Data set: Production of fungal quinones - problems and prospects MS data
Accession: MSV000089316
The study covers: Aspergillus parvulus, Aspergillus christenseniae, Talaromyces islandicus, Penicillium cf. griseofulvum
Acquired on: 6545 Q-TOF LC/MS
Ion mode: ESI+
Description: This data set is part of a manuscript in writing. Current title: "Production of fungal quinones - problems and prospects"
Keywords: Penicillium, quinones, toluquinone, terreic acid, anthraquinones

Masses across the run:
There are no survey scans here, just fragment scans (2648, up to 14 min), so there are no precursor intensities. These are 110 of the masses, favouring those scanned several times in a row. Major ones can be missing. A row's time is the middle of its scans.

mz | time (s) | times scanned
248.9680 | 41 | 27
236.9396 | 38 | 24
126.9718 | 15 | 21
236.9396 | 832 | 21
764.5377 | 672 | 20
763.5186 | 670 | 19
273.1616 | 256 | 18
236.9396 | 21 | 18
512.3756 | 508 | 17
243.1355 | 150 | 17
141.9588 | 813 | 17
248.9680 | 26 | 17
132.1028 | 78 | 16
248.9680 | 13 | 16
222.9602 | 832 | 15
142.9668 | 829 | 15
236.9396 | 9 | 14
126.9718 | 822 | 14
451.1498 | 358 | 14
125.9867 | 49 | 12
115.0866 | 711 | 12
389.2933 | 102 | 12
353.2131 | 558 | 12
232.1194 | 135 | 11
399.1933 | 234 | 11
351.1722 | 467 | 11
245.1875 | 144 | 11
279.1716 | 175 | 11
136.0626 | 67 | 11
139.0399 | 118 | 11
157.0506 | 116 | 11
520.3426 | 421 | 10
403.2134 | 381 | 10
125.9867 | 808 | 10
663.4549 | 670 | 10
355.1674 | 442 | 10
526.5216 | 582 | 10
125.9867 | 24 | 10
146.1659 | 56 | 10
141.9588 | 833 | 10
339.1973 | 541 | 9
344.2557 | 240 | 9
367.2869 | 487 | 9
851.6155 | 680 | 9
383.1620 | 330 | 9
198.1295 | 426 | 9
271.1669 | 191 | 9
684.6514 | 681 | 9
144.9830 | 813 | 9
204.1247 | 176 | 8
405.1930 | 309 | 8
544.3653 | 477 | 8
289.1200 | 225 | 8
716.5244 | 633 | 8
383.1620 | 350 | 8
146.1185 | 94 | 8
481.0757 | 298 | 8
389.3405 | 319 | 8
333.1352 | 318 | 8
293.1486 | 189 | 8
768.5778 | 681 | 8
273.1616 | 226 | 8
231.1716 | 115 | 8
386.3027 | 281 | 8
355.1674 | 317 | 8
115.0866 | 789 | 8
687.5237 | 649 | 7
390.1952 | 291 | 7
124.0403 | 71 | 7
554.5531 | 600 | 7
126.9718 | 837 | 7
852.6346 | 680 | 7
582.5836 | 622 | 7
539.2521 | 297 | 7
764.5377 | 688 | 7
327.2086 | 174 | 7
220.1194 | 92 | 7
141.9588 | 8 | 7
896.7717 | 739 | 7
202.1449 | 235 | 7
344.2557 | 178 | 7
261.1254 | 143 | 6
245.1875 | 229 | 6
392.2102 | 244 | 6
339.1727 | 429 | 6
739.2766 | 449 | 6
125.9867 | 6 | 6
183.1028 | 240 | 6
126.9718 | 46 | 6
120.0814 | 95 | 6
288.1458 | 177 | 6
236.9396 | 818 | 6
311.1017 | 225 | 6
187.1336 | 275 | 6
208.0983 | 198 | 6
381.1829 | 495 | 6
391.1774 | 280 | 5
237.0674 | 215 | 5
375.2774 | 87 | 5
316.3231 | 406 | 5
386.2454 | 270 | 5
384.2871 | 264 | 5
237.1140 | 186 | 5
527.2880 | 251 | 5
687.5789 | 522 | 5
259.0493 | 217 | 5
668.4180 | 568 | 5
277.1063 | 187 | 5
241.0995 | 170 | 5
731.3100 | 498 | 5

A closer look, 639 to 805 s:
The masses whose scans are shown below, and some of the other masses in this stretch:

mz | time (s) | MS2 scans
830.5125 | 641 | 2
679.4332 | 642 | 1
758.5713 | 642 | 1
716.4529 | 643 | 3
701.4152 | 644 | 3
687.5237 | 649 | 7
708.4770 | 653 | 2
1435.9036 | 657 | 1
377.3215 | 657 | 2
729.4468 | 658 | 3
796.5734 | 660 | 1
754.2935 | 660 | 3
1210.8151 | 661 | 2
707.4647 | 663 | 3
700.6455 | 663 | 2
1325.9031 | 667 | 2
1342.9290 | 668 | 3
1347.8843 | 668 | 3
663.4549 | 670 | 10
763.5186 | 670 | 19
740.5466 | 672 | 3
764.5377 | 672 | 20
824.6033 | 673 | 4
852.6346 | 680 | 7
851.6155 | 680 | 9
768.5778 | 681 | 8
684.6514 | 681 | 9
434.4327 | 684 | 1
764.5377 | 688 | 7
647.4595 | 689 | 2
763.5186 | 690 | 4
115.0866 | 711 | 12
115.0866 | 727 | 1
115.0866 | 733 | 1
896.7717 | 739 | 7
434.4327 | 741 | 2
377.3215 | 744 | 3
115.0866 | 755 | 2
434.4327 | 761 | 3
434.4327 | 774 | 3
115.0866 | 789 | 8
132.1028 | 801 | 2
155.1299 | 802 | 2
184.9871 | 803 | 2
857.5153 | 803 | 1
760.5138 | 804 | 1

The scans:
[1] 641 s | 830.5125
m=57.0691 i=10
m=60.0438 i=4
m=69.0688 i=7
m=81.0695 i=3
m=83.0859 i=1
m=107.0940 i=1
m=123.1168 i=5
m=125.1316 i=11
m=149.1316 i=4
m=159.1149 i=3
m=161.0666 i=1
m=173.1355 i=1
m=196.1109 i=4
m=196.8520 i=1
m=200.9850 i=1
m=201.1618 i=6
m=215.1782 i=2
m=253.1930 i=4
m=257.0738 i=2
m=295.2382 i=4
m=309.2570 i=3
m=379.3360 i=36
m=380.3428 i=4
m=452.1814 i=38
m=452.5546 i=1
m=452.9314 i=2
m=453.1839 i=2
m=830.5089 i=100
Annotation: Low-mass fragments fit 149.1316 C11H17+, 125.1316 C9H17+, 123.1168 C9H15+, 81.0695 C6H9+, 69.0688 C5H9+, 60.0438 C2H6NO+, 57.0691 C4H9+.

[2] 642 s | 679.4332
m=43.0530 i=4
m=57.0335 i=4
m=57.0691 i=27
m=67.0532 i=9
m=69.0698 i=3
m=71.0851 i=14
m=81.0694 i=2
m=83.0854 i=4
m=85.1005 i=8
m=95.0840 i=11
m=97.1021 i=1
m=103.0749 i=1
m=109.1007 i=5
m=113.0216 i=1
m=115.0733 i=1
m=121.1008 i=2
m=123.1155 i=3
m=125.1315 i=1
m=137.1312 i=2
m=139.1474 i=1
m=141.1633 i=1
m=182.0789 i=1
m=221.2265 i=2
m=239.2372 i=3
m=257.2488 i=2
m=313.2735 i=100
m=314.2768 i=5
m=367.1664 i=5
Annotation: Low-mass fragments fit 109.1007 C8H13+, 85.1005 C6H13+, 71.0851 C5H11+, 57.0691 C4H9+. Candidate ion formulas, none certain: C34H63O13+, score 0.09.

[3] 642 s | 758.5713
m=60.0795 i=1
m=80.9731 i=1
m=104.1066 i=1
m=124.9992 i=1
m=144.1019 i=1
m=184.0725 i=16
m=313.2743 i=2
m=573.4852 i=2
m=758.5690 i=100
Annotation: Fragments are those of a phosphatidylcholine. Mass fits PC 34:2, C42H80NO8P, as [M+H]+.
Annotated peaks:
60.0795: C3H10N+
80.9731: H2O3P+
124.9992: C2H6O4P+
184.0725: C5H15NO4P+
313.2743: C19H37O3+
573.4852: C37H65O4+
758.5690: C42H81NO8P+ (precursor)

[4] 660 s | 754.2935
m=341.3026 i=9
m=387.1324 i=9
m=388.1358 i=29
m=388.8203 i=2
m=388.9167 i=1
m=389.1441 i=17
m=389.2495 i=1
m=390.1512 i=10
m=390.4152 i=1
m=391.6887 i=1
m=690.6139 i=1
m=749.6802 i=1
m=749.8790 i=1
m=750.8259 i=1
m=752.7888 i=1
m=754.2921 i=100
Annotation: Candidate ion formulas, none certain: C30H53KNO18+, score 0.26.

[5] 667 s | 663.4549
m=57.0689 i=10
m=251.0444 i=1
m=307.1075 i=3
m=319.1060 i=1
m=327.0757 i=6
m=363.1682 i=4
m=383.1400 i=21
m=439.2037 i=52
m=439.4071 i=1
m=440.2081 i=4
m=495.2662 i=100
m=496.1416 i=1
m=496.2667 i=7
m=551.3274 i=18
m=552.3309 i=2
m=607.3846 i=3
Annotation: Composition C42H64O4P+; not identified further. Class: Organic phosphoric acids and derivatives.
Annotated peaks:
57.0689: C4H9+
327.0757: C18H16O4P+
383.1400: C22H24O4P+
439.2037: C26H32O4P+
495.2662: C30H40O4P+
551.3274: C34H48O4P+

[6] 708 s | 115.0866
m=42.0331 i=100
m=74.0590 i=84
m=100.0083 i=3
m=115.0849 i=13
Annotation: Tentative composition C5H11N2O+. A better scan would help confirm this.
Annotated peaks:
42.0331: C2H4N+
74.0590: C3H8NO+
115.0849: C5H11N2O+ (precursor)

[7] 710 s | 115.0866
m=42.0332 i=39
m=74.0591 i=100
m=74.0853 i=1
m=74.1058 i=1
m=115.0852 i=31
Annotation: Tentative composition C5H11N2O+. A better scan would help confirm this.
Annotated peaks:
42.0332: C2H4N+
74.0591: C3H8NO+
115.0852: C5H11N2O+ (precursor)

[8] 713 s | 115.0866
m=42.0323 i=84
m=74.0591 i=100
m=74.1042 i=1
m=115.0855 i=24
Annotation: Tentative composition C5H11N2O+. A better scan would help confirm this.
Annotated peaks:
74.0591: C3H8NO+
115.0855: C5H11N2O+ (precursor)

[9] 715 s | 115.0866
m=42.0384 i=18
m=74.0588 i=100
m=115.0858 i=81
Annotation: Tentative composition C5H11N2O+. A better scan would help confirm this.
Annotated peaks:
74.0588: C3H8NO+
115.0858: C5H11N2O+ (precursor)

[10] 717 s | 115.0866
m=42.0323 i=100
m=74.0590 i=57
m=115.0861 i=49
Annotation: Tentative composition C5H11N2O+. A better scan would help confirm this.

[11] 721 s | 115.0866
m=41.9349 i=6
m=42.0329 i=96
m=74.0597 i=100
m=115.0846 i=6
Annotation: Tentative composition C5H11N2O+. A better scan would help confirm this.
Annotated peaks:
42.0329: C2H4N+
74.0597: C3H8NO+

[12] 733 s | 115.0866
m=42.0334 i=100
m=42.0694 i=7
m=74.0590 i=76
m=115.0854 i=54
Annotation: Tentative composition C5H11N2O+. A better scan would help confirm this.
Annotated peaks:
42.0334: C2H4N+
74.0590: C3H8NO+
115.0854: C5H11N2O+ (precursor)

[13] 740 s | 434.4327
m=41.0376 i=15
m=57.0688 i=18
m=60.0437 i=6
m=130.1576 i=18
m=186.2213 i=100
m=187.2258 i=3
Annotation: Low-mass fragments fit 130.1576 C8H20N+, 60.0437 C2H6NO+, 57.0688 C4H9+, 41.0376 C3H5+.

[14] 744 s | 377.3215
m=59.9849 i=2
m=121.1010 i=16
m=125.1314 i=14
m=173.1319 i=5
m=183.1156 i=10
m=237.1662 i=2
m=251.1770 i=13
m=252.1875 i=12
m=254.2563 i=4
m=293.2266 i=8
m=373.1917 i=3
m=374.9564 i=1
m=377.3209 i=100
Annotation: Tentative composition C28H41+. Class: Steroids and steroid derivatives.
Annotated peaks:
121.1010: C9H13+
125.1314: C9H17+
173.1319: C13H17+
183.1156: C14H15+
251.1770: C19H23+
252.1875: C19H24+•
293.2266: C22H29+
377.3209: C28H41+ (precursor)

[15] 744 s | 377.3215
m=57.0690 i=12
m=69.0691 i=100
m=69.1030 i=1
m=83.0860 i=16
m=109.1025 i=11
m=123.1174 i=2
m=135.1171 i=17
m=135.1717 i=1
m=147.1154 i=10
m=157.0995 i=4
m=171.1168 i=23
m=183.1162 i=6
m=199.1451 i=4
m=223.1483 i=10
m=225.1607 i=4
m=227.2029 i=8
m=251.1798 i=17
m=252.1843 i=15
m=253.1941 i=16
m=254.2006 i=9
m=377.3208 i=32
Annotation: Composition C28H41+; not identified further.
Candidates for C28H44O2 [M+H-2H2O]+, with the chance of each:
CC(C)C(C)C=CC(C)C1CC=C2C3=C(CCC21C)C1(C)CCC(O)CC1(O)CC3 (in silico) 0.09
5,6-Epoxyergosterol, CC(C)C(C)C=CC(C)C1CCC2C3=CC4OC45CC(O)CCC5(C)C3CCC21C 0.07
CC(C)C(C)C=CC(C)C1CCC2C3=CC(O)C4CC(O)CCC4(C)C3=CCC21C (in silico) 0.03
none of these 0.81
Annotated peaks:
57.0690: C4H9+
69.0691: C5H9+
83.0860: C6H11+
135.1171: C10H15+
147.1154: C11H15+
171.1168: C13H15+
183.1162: C14H15+
223.1483: C17H19+
251.1798: C19H23+
253.1941: C19H25+
377.3208: C28H41+ (precursor)

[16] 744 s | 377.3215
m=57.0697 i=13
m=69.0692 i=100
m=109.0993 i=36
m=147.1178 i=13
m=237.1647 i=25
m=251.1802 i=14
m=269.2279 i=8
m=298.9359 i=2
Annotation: Tentative composition C28H41+.
Annotated peaks:
57.0697: C4H9+
69.0692: C5H9+
237.1647: C18H21+
251.1802: C19H23+

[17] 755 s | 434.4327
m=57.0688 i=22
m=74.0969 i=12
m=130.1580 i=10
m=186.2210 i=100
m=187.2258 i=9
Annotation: Low-mass fragments fit 130.1580 C8H20N+, 74.0969 C4H12N+, 57.0688 C4H9+.

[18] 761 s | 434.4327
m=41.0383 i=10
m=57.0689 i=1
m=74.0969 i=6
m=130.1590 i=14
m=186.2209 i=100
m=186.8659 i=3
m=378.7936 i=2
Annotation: Low-mass fragments fit 130.1590 C8H20N+, 74.0969 C4H12N+, 41.0383 C3H5+.

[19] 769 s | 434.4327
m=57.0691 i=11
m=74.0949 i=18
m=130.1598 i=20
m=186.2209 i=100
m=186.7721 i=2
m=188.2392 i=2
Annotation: Low-mass fragments fit 130.1598 C8H20N+, 57.0691 C4H9+.

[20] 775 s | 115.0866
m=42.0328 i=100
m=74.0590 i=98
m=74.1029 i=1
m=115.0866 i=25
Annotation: Tentative composition C5H11N2O+. A better scan would help confirm this.
Annotated peaks:
42.0328: C2H4N+
74.0590: C3H8NO+
115.0866: C5H11N2O+ (precursor)

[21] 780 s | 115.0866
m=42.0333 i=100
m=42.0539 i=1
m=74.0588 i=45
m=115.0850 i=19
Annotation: Tentative composition C5H11N2O+.
Annotated peaks:
42.0333: C2H4N+
74.0588: C3H8NO+
115.0850: C5H11N2O+ (precursor)

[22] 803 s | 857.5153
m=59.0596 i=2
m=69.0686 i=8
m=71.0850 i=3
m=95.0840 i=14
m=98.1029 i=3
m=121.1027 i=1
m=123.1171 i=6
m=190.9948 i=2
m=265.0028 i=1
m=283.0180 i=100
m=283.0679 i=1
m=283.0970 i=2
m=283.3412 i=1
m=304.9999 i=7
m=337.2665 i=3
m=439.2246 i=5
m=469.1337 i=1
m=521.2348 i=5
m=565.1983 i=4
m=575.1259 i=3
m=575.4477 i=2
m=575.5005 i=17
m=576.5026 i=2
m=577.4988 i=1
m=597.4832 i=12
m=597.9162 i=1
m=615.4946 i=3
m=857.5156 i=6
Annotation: Likely formula C43H79O13P ([M+Na]+, ion C43H79NaO13P+). Class: Glycerophospholipids. A better scan would help confirm this.
Annotated peaks:
69.0686: C5H9+
123.1171: C9H15+
283.0180: C6H13NaO9P+
857.5156: C43H79NaO13P+ (precursor)

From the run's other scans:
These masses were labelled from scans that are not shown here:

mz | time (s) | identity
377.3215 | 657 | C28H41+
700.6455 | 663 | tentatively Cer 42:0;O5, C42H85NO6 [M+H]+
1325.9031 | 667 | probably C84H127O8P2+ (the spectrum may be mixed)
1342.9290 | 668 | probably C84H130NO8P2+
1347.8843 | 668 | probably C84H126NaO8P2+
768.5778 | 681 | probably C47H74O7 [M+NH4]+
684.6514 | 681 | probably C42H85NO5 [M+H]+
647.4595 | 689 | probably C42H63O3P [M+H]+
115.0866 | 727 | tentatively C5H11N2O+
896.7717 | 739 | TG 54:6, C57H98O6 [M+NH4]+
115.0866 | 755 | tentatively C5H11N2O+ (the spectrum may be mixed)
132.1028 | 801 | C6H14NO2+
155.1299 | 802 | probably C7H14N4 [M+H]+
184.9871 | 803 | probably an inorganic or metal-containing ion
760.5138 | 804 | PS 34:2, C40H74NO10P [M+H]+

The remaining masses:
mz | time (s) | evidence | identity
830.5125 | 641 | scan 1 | unlabelled
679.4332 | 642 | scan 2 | unlabelled
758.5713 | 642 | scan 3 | PC 34:2, C42H80NO8P [M+H]+
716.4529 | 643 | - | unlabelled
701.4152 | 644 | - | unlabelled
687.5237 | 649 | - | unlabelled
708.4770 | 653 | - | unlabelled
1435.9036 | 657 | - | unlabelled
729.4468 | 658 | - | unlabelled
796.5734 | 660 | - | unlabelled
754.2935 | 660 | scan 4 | unlabelled
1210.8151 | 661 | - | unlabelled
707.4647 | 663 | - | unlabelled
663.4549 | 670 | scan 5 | C42H64O4P+
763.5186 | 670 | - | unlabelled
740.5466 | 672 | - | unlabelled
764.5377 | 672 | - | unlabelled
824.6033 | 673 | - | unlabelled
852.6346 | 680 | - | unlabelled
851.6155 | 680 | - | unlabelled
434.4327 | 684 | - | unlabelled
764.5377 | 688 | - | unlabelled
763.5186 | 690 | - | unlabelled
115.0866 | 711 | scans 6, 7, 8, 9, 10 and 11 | tentatively C5H11N2O+
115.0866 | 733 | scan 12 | tentatively C5H11N2O+
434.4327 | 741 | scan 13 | unlabelled
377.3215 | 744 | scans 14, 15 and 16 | tentatively C28H41+
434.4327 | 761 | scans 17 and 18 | unlabelled
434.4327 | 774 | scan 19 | unlabelled
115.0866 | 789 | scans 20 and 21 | tentatively C5H11N2O+
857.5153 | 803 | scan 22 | probably C43H79O13P [M+Na]+